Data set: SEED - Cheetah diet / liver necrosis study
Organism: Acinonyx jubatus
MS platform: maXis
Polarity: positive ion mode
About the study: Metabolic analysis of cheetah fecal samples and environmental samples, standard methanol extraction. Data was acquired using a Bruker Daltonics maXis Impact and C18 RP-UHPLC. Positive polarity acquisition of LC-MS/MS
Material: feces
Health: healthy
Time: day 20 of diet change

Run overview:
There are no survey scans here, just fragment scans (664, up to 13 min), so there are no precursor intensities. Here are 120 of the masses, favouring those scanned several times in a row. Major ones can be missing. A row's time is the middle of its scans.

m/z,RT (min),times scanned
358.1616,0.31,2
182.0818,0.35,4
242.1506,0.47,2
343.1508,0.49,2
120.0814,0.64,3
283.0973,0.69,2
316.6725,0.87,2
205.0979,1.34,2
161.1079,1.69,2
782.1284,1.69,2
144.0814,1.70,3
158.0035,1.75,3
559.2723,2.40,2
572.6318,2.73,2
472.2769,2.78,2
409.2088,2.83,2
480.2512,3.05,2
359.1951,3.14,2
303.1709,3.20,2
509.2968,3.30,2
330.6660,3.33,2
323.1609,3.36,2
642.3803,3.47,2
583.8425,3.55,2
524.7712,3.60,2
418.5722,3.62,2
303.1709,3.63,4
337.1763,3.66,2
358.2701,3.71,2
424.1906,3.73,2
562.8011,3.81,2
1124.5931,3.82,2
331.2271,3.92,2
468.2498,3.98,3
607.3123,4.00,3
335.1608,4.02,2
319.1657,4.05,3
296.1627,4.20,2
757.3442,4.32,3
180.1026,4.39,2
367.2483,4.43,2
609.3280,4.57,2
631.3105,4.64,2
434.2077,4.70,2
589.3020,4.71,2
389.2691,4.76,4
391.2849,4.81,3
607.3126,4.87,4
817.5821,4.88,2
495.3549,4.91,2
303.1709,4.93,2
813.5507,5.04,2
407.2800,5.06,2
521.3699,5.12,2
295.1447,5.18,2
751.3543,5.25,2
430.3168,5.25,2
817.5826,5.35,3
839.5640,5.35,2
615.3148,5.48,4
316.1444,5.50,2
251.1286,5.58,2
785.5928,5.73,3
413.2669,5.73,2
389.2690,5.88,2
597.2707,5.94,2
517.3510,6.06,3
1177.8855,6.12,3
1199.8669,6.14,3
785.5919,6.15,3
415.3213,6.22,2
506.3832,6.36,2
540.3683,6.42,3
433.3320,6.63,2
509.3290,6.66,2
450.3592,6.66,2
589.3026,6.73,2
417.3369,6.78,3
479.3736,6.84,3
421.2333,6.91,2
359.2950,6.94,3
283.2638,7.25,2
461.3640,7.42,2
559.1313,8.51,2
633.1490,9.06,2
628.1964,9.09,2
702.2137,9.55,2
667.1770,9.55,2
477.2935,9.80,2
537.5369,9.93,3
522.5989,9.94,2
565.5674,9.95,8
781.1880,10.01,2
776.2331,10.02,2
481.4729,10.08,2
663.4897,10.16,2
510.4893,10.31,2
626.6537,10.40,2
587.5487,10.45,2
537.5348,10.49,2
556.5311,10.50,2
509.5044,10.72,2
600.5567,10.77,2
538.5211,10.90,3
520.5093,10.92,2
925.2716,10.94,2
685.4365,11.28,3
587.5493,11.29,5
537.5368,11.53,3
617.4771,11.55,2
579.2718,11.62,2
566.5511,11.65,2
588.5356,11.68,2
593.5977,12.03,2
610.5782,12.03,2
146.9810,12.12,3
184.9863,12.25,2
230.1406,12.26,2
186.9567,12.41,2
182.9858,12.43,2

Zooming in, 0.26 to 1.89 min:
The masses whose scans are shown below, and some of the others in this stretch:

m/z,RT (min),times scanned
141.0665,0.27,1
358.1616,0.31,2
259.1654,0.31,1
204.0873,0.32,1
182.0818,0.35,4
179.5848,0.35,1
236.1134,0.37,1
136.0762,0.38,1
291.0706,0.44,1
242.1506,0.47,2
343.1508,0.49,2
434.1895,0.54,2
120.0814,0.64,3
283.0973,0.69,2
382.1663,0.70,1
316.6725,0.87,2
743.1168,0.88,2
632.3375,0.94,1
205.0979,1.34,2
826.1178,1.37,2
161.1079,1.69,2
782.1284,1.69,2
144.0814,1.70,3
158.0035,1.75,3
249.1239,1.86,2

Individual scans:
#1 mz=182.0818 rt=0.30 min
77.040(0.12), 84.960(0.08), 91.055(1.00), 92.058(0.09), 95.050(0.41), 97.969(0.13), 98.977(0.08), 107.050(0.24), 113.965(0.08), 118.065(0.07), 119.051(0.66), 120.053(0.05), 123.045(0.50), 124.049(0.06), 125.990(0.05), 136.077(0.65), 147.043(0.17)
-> Putatively Tyrosine (C9H11NO3, [M+H]+): C(=O)(O)C(N)Cc1ccc(O)cc1. Class: Carboxylic acids and derivatives.
Fragment ions: m/z 91.055 C7H7+ benzyl/tropylium | m/z 95.050 C6H7O+ loss of C3H5NO2 | m/z 107.050 C7H7O+ hydroxybenzyl | m/z 123.045 C7H7O2+ loss of C2H5NO | m/z 136.077 C8H10NO+ tyrosine immonium

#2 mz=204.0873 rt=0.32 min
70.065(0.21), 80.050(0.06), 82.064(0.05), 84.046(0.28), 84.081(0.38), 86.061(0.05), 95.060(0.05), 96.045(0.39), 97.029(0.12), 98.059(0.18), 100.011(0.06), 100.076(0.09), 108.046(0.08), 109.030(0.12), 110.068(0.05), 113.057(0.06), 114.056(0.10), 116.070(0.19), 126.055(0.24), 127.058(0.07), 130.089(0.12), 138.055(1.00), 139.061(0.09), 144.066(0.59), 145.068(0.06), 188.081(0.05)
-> Likely N-acetylglucosamine, CC(=O)NC1C(O)OC(CO)C(O)C1O or a close isomer (C8H15NO6, [M+H-H2O]+). Class: Organooxygen compounds.
Fragment ions: m/z 70.065 C4H8N+ | m/z 80.050 C5H6N+ | m/z 84.081 C5H10N+ | m/z 86.061 C4H8NO+ | m/z 96.045 C5H6NO+ | m/z 97.029 C5H5O2+ | m/z 100.076 C5H10NO+ | m/z 114.056 C5H8NO2+ loss of C3H6O3 | m/z 116.070 C5H10NO2+ loss of C3H4O3 | m/z 126.055 C6H8NO2+ loss of C2H6O3 | m/z 138.055 C7H8NO2+ | m/z 144.066 C6H10NO3+ loss of C2H4O2
Candidates for C8H15NO6 [M+H-H2O]+, with the chance of each: N-acetylglucosamine, CC(=O)NC1C(O)OC(CO)C(O)C1O (0.42) | N-Acetyl-D-Mannosamine, CC(=O)NC(C=O)C(O)C(O)C(O)CO (0.05) | CC(=O)NC1C(O)C(O)OC(CO)C1O (0.04) | none of these (0.49)

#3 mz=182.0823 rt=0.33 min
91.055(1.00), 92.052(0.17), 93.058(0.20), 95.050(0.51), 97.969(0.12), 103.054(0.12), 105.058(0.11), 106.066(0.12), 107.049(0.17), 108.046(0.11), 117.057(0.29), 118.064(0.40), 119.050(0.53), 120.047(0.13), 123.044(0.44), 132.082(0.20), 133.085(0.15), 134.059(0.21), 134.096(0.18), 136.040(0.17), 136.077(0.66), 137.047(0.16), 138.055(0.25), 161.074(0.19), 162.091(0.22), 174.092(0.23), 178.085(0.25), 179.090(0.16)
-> Likely Tyrosine, NC(Cc1ccc(O)cc1)C(=O)O (C9H11NO3, [M+H]+). Class: Carboxylic acids and derivatives.
Fragment ions: m/z 91.055 C7H7+ benzyl/tropylium | m/z 95.050 C6H7O+ loss of C3H5NO2 | m/z 103.054 C8H7+ loss of CH5NO3 | m/z 105.058 C7H7N+• | m/z 106.066 C7H8N+ loss of C2H4O3 | m/z 107.049 C7H7O+ hydroxybenzyl | m/z 117.057 C8H7N+• | m/z 119.050 C8H7O+ loss of CH5NO2 | m/z 123.044 C7H7O2+ loss of C2H5NO | m/z 136.040 C7H6NO2+ loss of C2H6O | m/z 136.077 C8H10NO+ tyrosine immonium | m/z 137.047 C7H7NO2+• | m/z 138.055 C7H8NO2+ loss of C2H4O
Candidates for C9H11NO3 [M+H]+, with the chance of each: Tyrosine, NC(Cc1ccc(O)cc1)C(=O)O (0.81) | 3-Hydroxyphenylalanine, NC(Cc1cccc(O)c1)C(=O)O (0.04) | none of these (0.15)

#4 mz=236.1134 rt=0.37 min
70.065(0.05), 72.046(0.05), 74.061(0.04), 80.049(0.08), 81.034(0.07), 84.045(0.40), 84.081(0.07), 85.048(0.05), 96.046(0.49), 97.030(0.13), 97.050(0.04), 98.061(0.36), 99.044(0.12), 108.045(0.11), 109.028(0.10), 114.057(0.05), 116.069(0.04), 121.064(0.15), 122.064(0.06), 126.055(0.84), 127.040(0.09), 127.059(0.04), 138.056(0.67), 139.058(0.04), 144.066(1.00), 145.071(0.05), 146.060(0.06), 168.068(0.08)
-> [M+H]+ of C9H17NO6; best candidate, uncertain: Methyl 2-acetamido-2-deoxy-glucopyranoside, COC1OC(CO)C(O)C(O)C1NC(C)=O. Class: Organooxygen compounds.
Fragment ions: m/z 70.065 C4H8N+ | m/z 72.046 C3H6NO+ | m/z 74.061 C3H8NO+ | m/z 80.049 C5H6N+ | m/z 81.034 C5H5O+ | m/z 84.045 C4H6NO+ | m/z 84.081 C5H10N+ | m/z 96.046 C5H6NO+ | m/z 98.061 C5H8NO+ | m/z 99.044 C5H7O2+ | m/z 108.045 C6H6NO+ | m/z 121.064 C8H9O+ | m/z 126.055 C6H8NO2+ | m/z 127.040 C6H7O3+ | m/z 138.056 C7H8NO2+ | m/z 144.066 C6H10NO3+ loss of C3H8O3 | m/z 146.060 C9H8NO+
Candidates for C9H17NO6 [M+H]+, with the chance of each: Methyl 2-acetamido-2-deoxy-glucopyranoside, COC1OC(CO)C(O)C(O)C1NC(C)=O (0.53) | COC1C(O)C(CO)OC(O)C1NC(C)=O (0.12) | none of these (0.35)

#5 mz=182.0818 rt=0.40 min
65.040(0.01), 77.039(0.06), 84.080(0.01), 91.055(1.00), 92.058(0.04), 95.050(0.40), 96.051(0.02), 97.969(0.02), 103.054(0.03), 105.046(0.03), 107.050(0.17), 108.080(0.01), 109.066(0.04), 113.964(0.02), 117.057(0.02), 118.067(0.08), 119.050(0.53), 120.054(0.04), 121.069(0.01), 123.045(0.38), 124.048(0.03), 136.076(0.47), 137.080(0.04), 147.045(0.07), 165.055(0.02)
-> Tyrosine, C9H11NO3, [M+H]+, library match (level 2). SMILES NC(Cc1ccc(O)cc1)C(=O)O. Compound class: Organic acids and derivatives / Carboxylic acids and derivatives.
Fragment ions: m/z 65.040 C5H5+ | m/z 77.039 C6H5+ phenyl | m/z 91.055 C7H7+ benzyl/tropylium | m/z 95.050 C6H7O+ loss of C3H5NO2 | m/z 103.054 C8H7+ loss of CH5NO3 | m/z 107.050 C7H7O+ hydroxybenzyl | m/z 109.066 C7H9O+ loss of C2H3NO2 | m/z 119.050 C8H7O+ loss of CH5NO2 | m/z 123.045 C7H7O2+ loss of C2H5NO | m/z 136.076 C8H10NO+ tyrosine immonium | m/z 147.045 C9H7O2+ loss of H2O + NH3 | m/z 165.055 C9H9O3+ loss of NH3

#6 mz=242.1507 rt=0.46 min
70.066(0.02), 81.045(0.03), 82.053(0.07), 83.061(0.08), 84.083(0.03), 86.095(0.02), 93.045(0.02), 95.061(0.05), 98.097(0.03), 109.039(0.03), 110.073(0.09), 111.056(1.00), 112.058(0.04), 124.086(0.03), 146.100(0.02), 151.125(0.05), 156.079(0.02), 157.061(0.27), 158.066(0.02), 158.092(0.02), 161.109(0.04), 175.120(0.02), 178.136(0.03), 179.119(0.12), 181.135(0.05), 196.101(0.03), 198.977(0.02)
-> Likely leuhistin, CC(C)CC(N)C(O)(Cc1c[nH]cn1)C(=O)O (C11H19N3O3, [M+H]+).
Fragment ions: m/z 83.061 C4H7N2+ | m/z 95.061 C5H7N2+ | m/z 110.073 C5H8N3+ | m/z 111.056 C5H7N2O+ | m/z 157.061 C6H9N2O3+ loss of C5H11N | m/z 161.109 C10H13N2+ | m/z 179.119 C10H15N2O+ loss of CH5NO2 | m/z 181.135 C10H17N2O+ loss of CH3NO2
Candidates for C11H19N3O3 [M+H]+, with the chance of each: leuhistin, CC(C)CC(N)C(O)(Cc1c[nH]cn1)C(=O)O (0.76) | none of these (0.24)

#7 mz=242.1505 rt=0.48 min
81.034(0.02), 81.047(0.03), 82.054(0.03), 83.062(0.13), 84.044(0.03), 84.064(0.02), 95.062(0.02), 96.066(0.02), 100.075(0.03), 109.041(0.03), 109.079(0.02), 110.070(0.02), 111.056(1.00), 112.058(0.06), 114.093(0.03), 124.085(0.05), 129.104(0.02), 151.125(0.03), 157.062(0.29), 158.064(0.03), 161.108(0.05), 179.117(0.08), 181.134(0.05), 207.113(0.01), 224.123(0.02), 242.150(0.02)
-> Likely leuhistin, CC(C)CC(N)C(O)(Cc1c[nH]cn1)C(=O)O (C11H19N3O3, [M+H]+).
Fragment ions: m/z 83.062 C4H7N2+ | m/z 111.056 C5H7N2O+ | m/z 157.062 C6H9N2O3+ loss of C5H11N | m/z 161.108 C10H13N2+ | m/z 179.117 C10H15N2O+ loss of CH5NO2 | m/z 181.134 C10H17N2O+ loss of CH3NO2 | m/z 242.150 C11H20N3O3+ precursor
Candidates for C11H19N3O3 [M+H]+, with the chance of each: leuhistin, CC(C)CC(N)C(O)(Cc1c[nH]cn1)C(=O)O (0.76) | none of these (0.24)

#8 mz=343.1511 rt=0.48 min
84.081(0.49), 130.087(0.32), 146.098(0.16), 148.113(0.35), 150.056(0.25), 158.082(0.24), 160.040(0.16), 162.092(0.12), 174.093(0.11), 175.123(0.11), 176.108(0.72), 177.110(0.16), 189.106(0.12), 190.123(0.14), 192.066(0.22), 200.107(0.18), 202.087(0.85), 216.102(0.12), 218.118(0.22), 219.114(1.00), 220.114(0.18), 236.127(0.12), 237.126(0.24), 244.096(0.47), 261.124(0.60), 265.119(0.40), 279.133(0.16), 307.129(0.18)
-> Likely formula C15H22N2O7 ([M+H]+, ion C15H23N2O7+). Class: Carboxylic acids and derivatives.
Fragment ions: m/z 84.081 C5H10N+ | m/z 130.087 C6H12NO2+ | m/z 146.098 C10H12N+ | m/z 148.113 C10H14N+ | m/z 150.056 C8H8NO2+ | m/z 158.082 C7H12NO3+ | m/z 160.040 C9H6NO2+ | m/z 162.092 C10H12NO+ | m/z 175.123 C11H15N2+ | m/z 176.108 C11H14NO+ | m/z 190.123 C12H16NO+ | m/z 192.066 C10H10NO3+ | m/z 200.107 C13H14NO+ | m/z 202.087 C12H12NO2+ | m/z 216.102 C13H14NO2+ | m/z 218.118 C13H16NO2+ | m/z 219.114 C12H15N2O2+ | m/z 237.126 C12H17N2O3+ | m/z 244.096 C14H14NO3+ | m/z 261.124 C14H17N2O3+ | m/z 265.119 C13H17N2O4+ loss of C2H6O3 | m/z 279.133 C14H19N2O4+ loss of CH2O2 + H2O | m/z 307.129 C15H19N2O5+ loss of 2 H2O
Candidates for C15H22N2O7 [M+H]+, with the chance of each: NC(CCCCn1c(C(=O)O)ccc1C1OCC(O)C1O)C(=O)O (in silico) (0.13) | none of these (0.87)

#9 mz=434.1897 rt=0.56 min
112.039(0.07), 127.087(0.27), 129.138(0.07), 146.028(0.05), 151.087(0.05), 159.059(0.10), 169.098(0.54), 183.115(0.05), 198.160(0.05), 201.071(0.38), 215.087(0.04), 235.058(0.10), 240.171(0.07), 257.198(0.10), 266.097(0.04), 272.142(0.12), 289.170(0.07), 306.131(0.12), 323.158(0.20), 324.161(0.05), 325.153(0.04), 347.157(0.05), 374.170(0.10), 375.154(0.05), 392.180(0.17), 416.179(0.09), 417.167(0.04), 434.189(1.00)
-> Likely formula C17H31N5O4S2 ([M+H]+, ion C17H32N5O4S2+). Class: Carboxylic acids and derivatives.
Fragment ions: m/z 112.039 C5H6NO2+ | m/z 127.087 C6H11N2O+ | m/z 146.028 C5H8NO2S+ | m/z 151.087 C8H11N2O+ | m/z 159.059 C6H11N2OS+ | m/z 169.098 C8H13N2O2+ | m/z 183.115 C9H15N2O2+ | m/z 198.160 C10H20N3O+ | m/z 240.171 C12H22N3O2+ | m/z 257.198 C12H25N4O2+ | m/z 266.097 C12H16N3O2S+ | m/z 272.142 C15H18N3O2+ | m/z 289.170 C12H25N4O2S+ | m/z 306.131 C12H24N3O2S2+ | m/z 323.158 C12H27N4O2S2+ | m/z 347.157 C14H27N4O2S2+ loss of C3H5NO2 | m/z 374.170 C15H28N5O2S2+ loss of C2H4O2 | m/z 375.154 C15H27N4O3S2+ loss of C2H5NO | m/z 392.180 C15H30N5O3S2+ loss of C2H2O | m/z 416.179 C17H30N5O3S2+ loss of H2O | m/z 434.189 C17H32N5O4S2+ precursor

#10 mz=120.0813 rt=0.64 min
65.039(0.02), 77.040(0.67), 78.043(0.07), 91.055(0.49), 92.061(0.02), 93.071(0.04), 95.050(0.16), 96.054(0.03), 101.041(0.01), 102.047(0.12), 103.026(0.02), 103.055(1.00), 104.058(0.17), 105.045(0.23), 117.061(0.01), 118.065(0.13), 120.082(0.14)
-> Ion formula C8H10N+; adduct and structure open.
Fragment ions: m/z 77.040 C6H5+ loss of C2H5N | m/z 91.055 C7H7+ loss of CH3N | m/z 102.047 C8H6+• | m/z 103.055 C8H7+ loss of NH3 | m/z 120.082 C8H10N+ precursor

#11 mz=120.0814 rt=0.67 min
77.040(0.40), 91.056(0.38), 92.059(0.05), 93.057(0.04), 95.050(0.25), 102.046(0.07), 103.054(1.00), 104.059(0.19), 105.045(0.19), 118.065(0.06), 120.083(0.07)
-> Ion formula C8H10N+; adduct and structure open. A better scan would help confirm this.

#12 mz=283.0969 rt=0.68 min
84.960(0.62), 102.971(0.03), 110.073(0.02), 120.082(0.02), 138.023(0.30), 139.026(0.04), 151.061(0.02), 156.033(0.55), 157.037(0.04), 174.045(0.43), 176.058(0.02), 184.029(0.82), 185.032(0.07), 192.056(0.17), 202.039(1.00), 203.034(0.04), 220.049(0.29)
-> Likely calcium adduct ion: CaC11H19N2O4+.

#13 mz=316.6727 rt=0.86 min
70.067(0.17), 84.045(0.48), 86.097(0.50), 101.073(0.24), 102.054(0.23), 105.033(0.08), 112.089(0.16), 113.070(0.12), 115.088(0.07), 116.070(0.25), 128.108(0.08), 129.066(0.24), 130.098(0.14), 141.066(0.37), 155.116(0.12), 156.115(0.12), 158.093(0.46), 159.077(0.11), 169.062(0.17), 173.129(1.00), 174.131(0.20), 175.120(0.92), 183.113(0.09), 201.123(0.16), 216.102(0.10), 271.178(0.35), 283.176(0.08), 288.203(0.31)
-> Low-mass fragments fit 116.070 C5H10NO2+, 115.088 C5H11N2O+, 86.097 C5H12N+, 84.045 C4H6NO+. No confident formula. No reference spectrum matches.

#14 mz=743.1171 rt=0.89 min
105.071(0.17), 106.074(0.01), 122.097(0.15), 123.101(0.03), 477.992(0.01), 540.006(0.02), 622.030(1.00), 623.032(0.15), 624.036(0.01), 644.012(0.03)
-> Low-mass fragments fit 122.097 C8H12N+, 105.071 C8H9+. No confident formula. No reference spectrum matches.

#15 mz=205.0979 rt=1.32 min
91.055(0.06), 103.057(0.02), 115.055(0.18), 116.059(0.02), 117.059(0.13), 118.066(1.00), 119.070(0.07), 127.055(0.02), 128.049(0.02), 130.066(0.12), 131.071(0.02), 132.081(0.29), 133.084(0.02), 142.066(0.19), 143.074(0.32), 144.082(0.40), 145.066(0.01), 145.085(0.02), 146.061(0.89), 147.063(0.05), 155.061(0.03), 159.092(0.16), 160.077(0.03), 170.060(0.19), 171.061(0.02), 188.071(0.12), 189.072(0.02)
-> Putatively Tryptophan (C11H12N2O2, [M+H]+): NC(Cc1c[nH]c2ccccc12)C(=O)O. Compound class: Organoheterocyclic compounds > Indoles and derivatives.
Fragment ions: m/z 91.055 C7H7+ | m/z 115.055 C9H7+ loss of C2H6N2O2 | m/z 118.066 C8H8N+ loss of C3H5NO2 | m/z 127.055 C10H7+ loss of CH6N2O2 | m/z 130.066 C9H8N+ indolylmethyl (quinolinium) | m/z 132.081 C9H10N+ loss of C2H3NO2 | m/z 142.066 C10H8N+ loss of CH5NO2 | m/z 143.074 C10H9N+• | m/z 144.082 C10H10N+ loss of CH3NO2 | m/z 146.061 C9H8NO+ loss of C2H5NO | m/z 159.092 C10H11N2+ tryptophan immonium | m/z 170.060 C11H8NO+ loss of H2O + NH3 | m/z 188.071 C11H10NO2+ loss of NH3

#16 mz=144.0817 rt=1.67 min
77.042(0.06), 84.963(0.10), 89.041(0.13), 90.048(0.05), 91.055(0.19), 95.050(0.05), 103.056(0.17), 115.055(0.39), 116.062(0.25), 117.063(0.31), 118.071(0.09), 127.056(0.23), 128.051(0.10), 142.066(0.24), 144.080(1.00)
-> Ion formula C10H10N+; adduct and structure open.

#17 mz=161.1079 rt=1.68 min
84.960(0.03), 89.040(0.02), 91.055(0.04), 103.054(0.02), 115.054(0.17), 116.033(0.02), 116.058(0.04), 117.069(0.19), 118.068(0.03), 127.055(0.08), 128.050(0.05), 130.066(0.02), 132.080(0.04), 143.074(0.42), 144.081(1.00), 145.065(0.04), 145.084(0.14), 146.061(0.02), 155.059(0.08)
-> Likely Tryptamine, NCCc1c[nH]c2ccccc12 (C10H12N2, [M+H]+). Class: Indoles and derivatives.
Fragment ions: m/z 91.055 C7H7+ loss of C3H6N2 | m/z 115.054 C9H7+ loss of CH6N2 | m/z 117.069 C9H9+ loss of CH4N2 | m/z 143.074 C10H9N+• | m/z 144.081 C10H10N+ loss of NH3
Candidates for C10H12N2 [M+H]+, with the chance of each: Tryptamine, NCCc1c[nH]c2ccccc12 (0.83) | none of these (0.17)

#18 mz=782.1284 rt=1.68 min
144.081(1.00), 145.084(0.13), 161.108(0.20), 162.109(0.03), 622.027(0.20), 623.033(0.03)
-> Low-mass fragments fit 161.108 C10H13N2+, 144.081 C10H10N+. No confident formula. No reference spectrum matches.

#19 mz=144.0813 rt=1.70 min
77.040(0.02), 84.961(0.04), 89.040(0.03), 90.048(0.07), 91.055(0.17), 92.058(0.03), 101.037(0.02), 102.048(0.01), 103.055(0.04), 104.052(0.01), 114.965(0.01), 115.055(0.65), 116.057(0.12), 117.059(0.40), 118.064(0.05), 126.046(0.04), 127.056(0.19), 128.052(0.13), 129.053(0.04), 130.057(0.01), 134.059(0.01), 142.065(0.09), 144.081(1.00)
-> Elutes with scan 17, and together they fit one molecule, C10H12N2, as [M+H]+ there and [M+H-NH3]+ here. The ion is then C10H10N+.
Fragment ions: m/z 89.040 C7H5+ loss of C3H5N | m/z 91.055 C7H7+ loss of C3H3N | m/z 103.055 C8H7+ loss of C2H3N | m/z 115.055 C9H7+ loss of CH3N | m/z 127.056 C10H7+ loss of NH3 | m/z 144.081 C10H10N+ precursor

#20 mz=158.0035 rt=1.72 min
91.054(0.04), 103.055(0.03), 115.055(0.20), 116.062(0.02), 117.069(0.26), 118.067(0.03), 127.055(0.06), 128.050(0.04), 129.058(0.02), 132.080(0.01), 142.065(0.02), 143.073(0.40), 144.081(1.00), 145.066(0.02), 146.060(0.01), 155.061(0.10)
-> No confident formula. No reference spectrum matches.

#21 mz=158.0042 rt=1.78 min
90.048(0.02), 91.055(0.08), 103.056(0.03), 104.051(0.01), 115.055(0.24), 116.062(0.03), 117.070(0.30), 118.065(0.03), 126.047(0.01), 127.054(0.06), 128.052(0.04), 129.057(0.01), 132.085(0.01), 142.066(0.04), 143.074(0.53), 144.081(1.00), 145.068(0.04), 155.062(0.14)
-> No confident formula. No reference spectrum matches.

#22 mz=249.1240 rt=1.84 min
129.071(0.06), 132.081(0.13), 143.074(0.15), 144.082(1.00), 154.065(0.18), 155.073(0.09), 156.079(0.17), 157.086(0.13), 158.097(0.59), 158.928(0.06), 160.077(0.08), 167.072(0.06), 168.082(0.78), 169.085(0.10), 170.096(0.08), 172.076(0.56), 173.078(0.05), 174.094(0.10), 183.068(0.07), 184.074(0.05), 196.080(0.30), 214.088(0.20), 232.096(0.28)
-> Likely formula C13H16N2O3 ([M+H]+, ion C13H17N2O3+).
Fragment ions: m/z 129.071 C10H9+ | m/z 132.081 C9H10N+ | m/z 143.074 C10H9N+• | m/z 144.082 C10H10N+ | m/z 154.065 C11H8N+ | m/z 157.086 C8H13O3+ loss of C5H4N2 | m/z 158.097 C11H12N+ loss of C2H5NO3 | m/z 160.077 C10H10NO+ loss of C3H7NO2 | m/z 167.072 C9H11O3+ loss of C4H6N2 | m/z 168.082 C12H10N+ | m/z 172.076 C11H10NO+ loss of C2H7NO2 | m/z 214.088 C13H12NO2+ loss of H2O + NH3
Candidates for C13H16N2O3 [M+H]+, with the chance of each: 2-amino-3-[2-(2-hydroxyethyl)-1H-indol-3-yl]propanoic acid, NC(Cc1c(CCO)[nH]c2ccccc12)C(=O)O (0.26) | NC(CC12COCC1Nc1ccccc12)C(=O)O (0.06) | NC(CC12CCOC1Nc1ccccc12)C(=O)O (0.04) | NC(CC12OCCC1Nc1ccccc12)C(=O)O (0.04) | none of these (0.60)

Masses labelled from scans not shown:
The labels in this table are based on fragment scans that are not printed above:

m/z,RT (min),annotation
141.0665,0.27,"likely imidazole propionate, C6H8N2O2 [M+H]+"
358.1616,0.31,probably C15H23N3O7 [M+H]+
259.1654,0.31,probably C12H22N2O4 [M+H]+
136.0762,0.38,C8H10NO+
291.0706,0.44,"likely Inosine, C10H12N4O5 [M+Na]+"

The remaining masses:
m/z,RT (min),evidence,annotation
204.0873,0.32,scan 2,"likely N-acetylglucosamine or an isomer, C8H15NO6 [M+H-H2O]+"
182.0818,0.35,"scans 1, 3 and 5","putatively Tyrosine, C9H11NO3 [M+H]+"
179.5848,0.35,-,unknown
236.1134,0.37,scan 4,"tentatively Methyl 2-acetamido-2-deoxy-glucopyranoside, C9H17NO6 [M+H]+"
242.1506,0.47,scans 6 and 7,"likely leuhistin, C11H19N3O3 [M+H]+"
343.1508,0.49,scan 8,probably C15H22N2O7 [M+H]+
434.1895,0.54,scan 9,probably C17H31N5O4S2 [M+H]+
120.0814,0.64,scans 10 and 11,C8H10N+
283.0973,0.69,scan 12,probably a calcium adduct ion
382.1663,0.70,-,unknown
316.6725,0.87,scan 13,unknown
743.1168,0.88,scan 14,unknown
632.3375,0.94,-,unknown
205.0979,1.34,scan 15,"putatively Tryptophan, C11H12N2O2 [M+H]+"
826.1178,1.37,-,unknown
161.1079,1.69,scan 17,"likely Tryptamine, C10H12N2 [M+H]+"
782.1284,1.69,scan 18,unknown
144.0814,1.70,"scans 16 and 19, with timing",probably [M+H-NH3]+ of the molecule that gives 161.1079 (likely Tryptamine)
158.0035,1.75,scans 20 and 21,unknown
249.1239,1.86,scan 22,probably C13H16N2O3 [M+H]+

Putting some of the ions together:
- At 1.69 min, 2 masses probably come from one molecule, likely Tryptamine (C10H12N2): 161.1079 [M+H]+ and 144.0814 [M+H-NH3]+.